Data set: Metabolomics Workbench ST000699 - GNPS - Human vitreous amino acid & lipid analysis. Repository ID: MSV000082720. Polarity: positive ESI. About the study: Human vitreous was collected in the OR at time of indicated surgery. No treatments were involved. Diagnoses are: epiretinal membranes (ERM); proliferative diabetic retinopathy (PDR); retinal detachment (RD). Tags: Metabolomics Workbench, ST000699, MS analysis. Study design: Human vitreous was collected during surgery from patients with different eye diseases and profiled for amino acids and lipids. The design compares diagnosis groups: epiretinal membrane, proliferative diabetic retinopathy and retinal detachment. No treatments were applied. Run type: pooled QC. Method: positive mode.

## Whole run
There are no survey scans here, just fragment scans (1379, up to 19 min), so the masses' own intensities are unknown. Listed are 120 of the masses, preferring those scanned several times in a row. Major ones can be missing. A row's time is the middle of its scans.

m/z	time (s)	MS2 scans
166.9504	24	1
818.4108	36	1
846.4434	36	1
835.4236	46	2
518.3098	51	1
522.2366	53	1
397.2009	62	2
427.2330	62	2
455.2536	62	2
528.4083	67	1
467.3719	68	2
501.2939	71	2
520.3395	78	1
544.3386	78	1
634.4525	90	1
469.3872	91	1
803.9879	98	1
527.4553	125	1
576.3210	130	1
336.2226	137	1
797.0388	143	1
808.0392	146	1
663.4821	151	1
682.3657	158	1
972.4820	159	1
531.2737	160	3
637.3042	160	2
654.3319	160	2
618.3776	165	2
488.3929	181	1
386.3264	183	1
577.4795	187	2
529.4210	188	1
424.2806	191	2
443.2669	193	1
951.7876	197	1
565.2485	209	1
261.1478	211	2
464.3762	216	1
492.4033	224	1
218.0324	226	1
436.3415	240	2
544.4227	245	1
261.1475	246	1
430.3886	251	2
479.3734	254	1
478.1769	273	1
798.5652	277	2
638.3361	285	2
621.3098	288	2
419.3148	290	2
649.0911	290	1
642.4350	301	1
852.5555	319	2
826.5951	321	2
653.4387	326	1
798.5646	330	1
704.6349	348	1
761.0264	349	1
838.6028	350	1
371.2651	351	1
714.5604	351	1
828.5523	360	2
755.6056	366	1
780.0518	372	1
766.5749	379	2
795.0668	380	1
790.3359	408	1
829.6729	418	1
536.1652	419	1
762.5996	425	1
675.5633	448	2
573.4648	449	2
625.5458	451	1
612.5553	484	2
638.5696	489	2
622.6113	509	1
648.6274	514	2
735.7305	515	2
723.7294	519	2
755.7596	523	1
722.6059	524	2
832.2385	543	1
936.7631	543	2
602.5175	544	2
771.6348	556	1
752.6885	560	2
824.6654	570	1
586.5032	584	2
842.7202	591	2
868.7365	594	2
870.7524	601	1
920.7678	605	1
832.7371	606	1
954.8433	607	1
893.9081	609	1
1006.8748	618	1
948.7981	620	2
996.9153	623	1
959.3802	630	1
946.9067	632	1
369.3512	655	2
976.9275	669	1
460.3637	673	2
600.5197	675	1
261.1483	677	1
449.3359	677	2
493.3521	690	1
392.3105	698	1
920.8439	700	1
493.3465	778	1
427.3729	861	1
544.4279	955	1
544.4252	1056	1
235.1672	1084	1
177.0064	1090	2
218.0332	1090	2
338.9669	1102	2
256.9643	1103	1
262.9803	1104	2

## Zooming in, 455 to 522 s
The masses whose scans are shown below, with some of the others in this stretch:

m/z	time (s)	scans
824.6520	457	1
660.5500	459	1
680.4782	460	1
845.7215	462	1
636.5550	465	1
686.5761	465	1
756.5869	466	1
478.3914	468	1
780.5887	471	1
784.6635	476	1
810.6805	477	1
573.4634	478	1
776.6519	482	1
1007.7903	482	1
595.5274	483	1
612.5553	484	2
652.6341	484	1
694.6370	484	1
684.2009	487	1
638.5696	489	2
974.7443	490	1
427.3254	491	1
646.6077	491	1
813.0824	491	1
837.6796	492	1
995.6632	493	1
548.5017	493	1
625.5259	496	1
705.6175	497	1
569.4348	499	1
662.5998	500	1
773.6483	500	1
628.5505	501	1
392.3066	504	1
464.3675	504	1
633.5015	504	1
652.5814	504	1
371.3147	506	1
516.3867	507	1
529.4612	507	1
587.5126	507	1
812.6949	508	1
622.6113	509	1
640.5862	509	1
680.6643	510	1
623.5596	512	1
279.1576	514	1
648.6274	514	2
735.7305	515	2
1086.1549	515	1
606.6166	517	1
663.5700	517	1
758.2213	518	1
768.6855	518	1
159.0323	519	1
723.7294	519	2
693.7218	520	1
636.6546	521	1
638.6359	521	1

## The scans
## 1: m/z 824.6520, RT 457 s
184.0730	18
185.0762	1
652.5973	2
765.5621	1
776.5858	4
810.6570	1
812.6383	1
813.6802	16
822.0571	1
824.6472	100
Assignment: [M+H]+ of PC O-40:4, C48H90NO7P (rule-based lipid annotation).
Peak formulas, by exact mass: 184.0730 C5H15NO4P+ | 824.6472 C48H91NO7P+ (precursor)

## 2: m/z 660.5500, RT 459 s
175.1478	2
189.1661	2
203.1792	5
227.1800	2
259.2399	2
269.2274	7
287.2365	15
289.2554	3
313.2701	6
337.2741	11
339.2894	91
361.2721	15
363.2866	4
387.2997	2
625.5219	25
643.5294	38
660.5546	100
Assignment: The ion is C41H74NO5+. Estimated probability 1.00.
Peak formulas, by exact mass: 203.1792 C15H23+ | 269.2274 C20H29+ | 287.2365 C20H31O+ | 337.2741 C21H37O3+ | 339.2894 C21H39O3+ | 361.2721 C23H37O3+ | 625.5219 C41H69O4+ | 643.5294 C41H71O5+ | 660.5546 C41H74NO5+ (precursor)

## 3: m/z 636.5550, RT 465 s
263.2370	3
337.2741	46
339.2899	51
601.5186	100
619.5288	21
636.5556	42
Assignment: Lipid: DG 18:1_18:2 (C39H70O5, [M+NH4]+). Double-bond positions are not determined.
Peak formulas, by exact mass: 337.2741 C21H37O3+ | 339.2899 C21H39O3+ | 601.5186 C39H69O4+ | 619.5288 C39H71O5+ | 636.5556 C39H74NO5+ (precursor)

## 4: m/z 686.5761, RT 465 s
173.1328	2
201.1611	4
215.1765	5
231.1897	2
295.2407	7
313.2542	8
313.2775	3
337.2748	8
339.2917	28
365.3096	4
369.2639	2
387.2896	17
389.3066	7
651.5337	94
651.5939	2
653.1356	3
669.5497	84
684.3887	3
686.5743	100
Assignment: Losses from the precursor: NH3 to 669.5497. Formula: undetermined. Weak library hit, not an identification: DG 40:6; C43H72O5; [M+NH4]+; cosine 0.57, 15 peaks.

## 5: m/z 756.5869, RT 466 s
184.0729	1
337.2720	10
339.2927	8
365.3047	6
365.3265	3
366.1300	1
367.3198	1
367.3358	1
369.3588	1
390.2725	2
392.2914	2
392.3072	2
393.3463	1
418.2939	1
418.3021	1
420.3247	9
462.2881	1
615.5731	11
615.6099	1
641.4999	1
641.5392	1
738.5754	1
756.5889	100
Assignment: The ion is C43H83NO7P+. Estimated probability 0.99.
Peak formulas, by exact mass: 184.0729 C5H15NO4P+ | 337.2720 C21H37O3+ | 339.2927 C24H37N+• | 365.3047 C23H41O3+ | 367.3198 C23H43O3+ | 367.3358 C27H43+ | 392.2914 C20H43NO4P+ | 420.3247 C22H47NO4P+ | 615.5731 C41H75O3+ | 615.6099 C42H79O2+ | 756.5889 C43H83NO7P+ (precursor)

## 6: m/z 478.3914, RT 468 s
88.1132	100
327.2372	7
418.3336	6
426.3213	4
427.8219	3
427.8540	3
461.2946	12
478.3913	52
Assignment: Ion formula probably C29H52NO4+. This scan alone may not settle the call. Estimated probability 0.75.
Peak formulas, by exact mass: 88.1132 C5H14N+ | 418.3336 C26H44NO3+ | 478.3913 C29H52NO4+ (precursor)

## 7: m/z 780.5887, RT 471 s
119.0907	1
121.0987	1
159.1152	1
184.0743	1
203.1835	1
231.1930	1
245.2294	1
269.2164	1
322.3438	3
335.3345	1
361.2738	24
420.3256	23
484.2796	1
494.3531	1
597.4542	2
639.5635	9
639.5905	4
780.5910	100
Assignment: Ion C45H83NO7P+, likely [M+H]+ of C45H82NO7P; structure open. Estimated probability 0.97.
Peak formulas, by exact mass: 361.2738 C23H37O3+ | 780.5910 C45H83NO7P+ (precursor)

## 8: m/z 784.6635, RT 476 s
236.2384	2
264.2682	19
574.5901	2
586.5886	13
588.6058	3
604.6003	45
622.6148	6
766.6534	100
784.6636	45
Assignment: Ion C46H90NO8+, likely [M+H]+ of C46H89NO8; structure open. Estimated probability 1.00.
Peak formulas, by exact mass: 264.2682 C18H34N+ | 604.6003 C40H78NO2+ | 622.6148 C40H80NO3+ | 766.6534 C46H88NO7+ | 784.6636 C46H90NO8+ (precursor)

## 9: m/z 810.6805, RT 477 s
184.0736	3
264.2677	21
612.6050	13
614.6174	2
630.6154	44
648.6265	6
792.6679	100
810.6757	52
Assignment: [M+H]+ of C48H91NO8. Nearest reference: HexCer 18:1;O2/24:1; the fit is partial.
Peak formulas, by exact mass: 264.2677 C18H34N+ | 630.6154 C42H80NO2+ | 792.6679 C48H90NO7+ | 810.6757 C48H92NO8+ (precursor)

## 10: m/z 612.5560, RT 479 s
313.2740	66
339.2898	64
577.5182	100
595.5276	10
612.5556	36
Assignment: diacylglycerol; DG 16:0_18:1; C37H70O5; [M+NH4]+.
Peak formulas, by exact mass: 313.2740 C19H37O3+ | 339.2898 C21H39O3+ | 577.5182 C37H69O4+ | 595.5276 C37H71O5+ | 612.5556 C37H74NO5+ (precursor)

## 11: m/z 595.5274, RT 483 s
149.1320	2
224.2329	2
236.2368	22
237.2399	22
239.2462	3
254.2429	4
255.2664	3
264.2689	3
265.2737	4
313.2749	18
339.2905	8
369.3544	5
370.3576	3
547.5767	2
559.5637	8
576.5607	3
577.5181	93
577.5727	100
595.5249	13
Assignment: The ion is C37H71O5+. Much of the strong signal is not assigned to this ion.

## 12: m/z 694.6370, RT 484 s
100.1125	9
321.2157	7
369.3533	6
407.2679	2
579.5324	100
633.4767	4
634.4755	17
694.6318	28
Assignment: Ion formula probably C43H84NO5+. Estimated probability 0.70.
Peak formulas, by exact mass: 100.1125 C6H14N+ | 369.3533 C27H45+ | 579.5324 C37H71O4+ | 694.6318 C43H84NO5+ (precursor)

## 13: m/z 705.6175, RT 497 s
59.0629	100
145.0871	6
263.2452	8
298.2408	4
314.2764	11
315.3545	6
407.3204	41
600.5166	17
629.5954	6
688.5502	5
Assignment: Ion formula probably C43H81N2O5+. Another ion of the same compound would help confirm this.

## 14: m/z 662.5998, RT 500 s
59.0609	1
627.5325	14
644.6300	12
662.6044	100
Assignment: Ion formula probably C40H81NNaO4+. Another ion of the same compound would help confirm this.

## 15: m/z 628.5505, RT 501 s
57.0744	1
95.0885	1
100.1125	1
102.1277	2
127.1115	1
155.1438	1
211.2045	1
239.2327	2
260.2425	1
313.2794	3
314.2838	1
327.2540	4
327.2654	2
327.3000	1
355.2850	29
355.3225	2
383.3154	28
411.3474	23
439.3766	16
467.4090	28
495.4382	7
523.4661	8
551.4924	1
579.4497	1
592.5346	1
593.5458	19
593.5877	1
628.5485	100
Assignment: Level 3: TG 34:0 | C37H70O6 | [M+NH4]+.
Peak formulas, by exact mass: 100.1125 C6H14N+ | 102.1277 C6H16N+ | 127.1115 C8H15O+ | 155.1438 C10H19O+ | 327.2540 C19H35O4+ | 355.2850 C21H39O4+ | 355.3225 C22H43O3+ | 383.3154 C23H43O4+ | 411.3474 C25H47O4+ | 439.3766 C27H51O4+ | 467.4090 C29H55O4+ | 495.4382 C31H59O4+ | 628.5485 C37H74NO6+ (precursor)

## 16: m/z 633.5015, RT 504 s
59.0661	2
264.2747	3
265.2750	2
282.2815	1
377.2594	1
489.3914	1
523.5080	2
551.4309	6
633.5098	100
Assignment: Comes out with scan 15, and the two masses fit one molecule, C37H70O6, as [M+NH4]+ there and [M+Na]+ here. The ion is then C37H70NaO6+.

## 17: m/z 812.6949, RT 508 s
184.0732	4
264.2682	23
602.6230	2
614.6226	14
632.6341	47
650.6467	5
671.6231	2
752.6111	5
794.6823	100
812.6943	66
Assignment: The ion is C48H94NO8+.

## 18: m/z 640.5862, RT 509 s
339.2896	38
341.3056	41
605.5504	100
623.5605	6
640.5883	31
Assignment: Lipid: DG 18:0_18:1 (C39H74O5, [M+NH4]+).
Peak formulas, by exact mass: 339.2896 C21H39O3+ | 341.3056 C21H41O3+ | 605.5504 C39H73O4+ | 623.5605 C39H75O5+ | 640.5883 C39H78NO5+ (precursor)

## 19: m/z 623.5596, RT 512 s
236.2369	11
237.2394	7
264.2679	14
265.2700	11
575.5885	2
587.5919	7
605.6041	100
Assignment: Elutes with scan 18, and the two masses fit one molecule, C39H74O5, as [M+NH4]+ there and [M+H]+ here. So this ion is probably C39H75O5+.

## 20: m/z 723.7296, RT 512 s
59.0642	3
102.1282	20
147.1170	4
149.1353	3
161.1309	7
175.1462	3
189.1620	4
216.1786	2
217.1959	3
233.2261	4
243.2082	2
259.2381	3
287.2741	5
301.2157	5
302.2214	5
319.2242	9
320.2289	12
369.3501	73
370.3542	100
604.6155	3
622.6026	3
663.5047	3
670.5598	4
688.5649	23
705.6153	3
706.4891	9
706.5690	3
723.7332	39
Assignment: Small ions: 102.1282 C6H16N+. Candidate ion formulas, none certain: C46H95N2O3+ 0.11. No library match.

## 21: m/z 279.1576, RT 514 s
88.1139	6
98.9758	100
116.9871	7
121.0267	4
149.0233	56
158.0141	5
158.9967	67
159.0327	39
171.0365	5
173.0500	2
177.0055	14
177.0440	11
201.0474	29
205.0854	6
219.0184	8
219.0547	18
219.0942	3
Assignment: Reads as calcium adduct ion (CaC10H27N2O4+). Estimated probability 0.73.

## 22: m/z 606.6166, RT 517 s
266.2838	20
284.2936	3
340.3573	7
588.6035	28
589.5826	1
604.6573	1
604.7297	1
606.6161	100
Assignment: The ion is C40H80NO2+. Estimated probability 1.00. Likely class: Sphingolipids.
Peak formulas, by exact mass: 266.2838 C18H36N+ | 284.2936 C18H38NO+ | 340.3573 C22H46NO+ | 606.6161 C40H80NO2+ (precursor)
Possible structures for C40H79NO2 [M+H]+ (probability): 0.43 N-[(E,2S,3R)-3-hydroxyoctadec-4-en-2-yl]docosanamide, CCCCCCCCCCCCCC=CC(O)C(C)NC(=O)CCCCCCCCCCCCCCCCCCCCC | 0.03 CCCCCCCCCCCCCC=CC(O)CCNC(=O)CCCCCCCCCCCCCCCCCCCCC (in silico) | 0.03 CCCCCCCCCCCCCC=CCC(CO)NC(=O)CCCCCCCCCCCCCCCCCCCCC (in silico) | 0.51 not listed

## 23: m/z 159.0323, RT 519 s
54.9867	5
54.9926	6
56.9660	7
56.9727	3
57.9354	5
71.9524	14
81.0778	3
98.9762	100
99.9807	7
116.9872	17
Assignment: Reads as inorganic or metal-containing ion. Estimated probability 0.80.

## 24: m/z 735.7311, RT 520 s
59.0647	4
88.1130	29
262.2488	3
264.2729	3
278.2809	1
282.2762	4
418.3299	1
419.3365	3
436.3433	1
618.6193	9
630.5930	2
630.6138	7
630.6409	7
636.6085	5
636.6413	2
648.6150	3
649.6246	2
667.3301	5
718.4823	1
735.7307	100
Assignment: Small ions: 88.1130 C5H14N+. Candidate ion formulas, none certain: C47H95N2O3+ 0.18. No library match.

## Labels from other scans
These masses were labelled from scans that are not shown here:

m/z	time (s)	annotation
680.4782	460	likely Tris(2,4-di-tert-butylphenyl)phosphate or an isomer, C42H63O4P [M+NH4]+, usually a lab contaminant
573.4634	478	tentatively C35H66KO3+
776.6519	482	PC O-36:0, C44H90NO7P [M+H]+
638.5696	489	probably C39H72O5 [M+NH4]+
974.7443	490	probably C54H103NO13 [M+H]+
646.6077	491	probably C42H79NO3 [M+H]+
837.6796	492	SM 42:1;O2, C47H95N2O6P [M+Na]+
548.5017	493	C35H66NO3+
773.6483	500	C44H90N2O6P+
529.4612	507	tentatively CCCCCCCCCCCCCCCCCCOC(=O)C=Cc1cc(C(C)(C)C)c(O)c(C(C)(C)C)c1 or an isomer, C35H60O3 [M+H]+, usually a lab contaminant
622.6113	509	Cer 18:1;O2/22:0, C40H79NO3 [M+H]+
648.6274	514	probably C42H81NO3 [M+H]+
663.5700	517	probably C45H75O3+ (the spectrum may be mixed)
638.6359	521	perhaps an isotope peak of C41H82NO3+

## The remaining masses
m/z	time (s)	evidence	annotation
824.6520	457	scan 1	PC O-40:4, C48H90NO7P [M+H]+
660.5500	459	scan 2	C41H74NO5+
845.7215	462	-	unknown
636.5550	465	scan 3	DG 18:1_18:2, C39H70O5 [M+NH4]+
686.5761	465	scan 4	unknown
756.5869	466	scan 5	C43H83NO7P+
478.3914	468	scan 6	tentatively C29H52NO4+
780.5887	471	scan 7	probably C45H82NO7P [M+H]+
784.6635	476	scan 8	probably C46H89NO8 [M+H]+
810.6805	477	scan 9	tentatively HexCer 18:1;O2/24:1 or an isomer, C48H91NO8 [M+H]+
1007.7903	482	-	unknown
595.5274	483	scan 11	probably C37H71O5+ (the spectrum may be mixed)
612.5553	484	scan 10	DG 16:0_18:1, C37H70O5 [M+NH4]+
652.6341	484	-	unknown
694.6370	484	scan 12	tentatively C43H84NO5+
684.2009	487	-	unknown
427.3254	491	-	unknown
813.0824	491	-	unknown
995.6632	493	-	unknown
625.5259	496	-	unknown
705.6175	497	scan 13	tentatively C43H81N2O5+
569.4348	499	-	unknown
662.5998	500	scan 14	tentatively C40H81NNaO4+
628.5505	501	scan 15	TG 34:0, C37H70O6 [M+NH4]+
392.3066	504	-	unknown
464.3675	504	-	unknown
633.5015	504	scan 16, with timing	probably [M+Na]+ of the molecule that gives 628.5505 (TG 34:0)
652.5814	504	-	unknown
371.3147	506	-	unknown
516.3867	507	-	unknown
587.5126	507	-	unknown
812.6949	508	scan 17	probably C48H94NO8+
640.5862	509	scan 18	DG 18:0_18:1, C39H74O5 [M+NH4]+
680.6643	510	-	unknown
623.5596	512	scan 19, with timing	probably [M+H]+ of the molecule that gives 640.5862 (DG 18:0_18:1)
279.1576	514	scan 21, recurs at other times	probably a calcium adduct ion (perhaps background, or a peak's tail)
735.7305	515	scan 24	unknown
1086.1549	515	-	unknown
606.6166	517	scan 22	C40H80NO2+
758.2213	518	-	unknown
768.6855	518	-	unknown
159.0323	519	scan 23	probably an inorganic or metal-containing ion
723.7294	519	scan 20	unknown
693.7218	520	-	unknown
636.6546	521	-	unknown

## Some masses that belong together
- At 501 s, 2 masses probably come from one molecule, TG 34:0 (C37H70O6): 628.5505 [M+NH4]+ and 633.5015 [M+Na]+.
- At 509 s, 2 masses probably come from one molecule, DG 18:0_18:1 (C39H74O5): 640.5862 [M+NH4]+ and 623.5596 [M+H]+.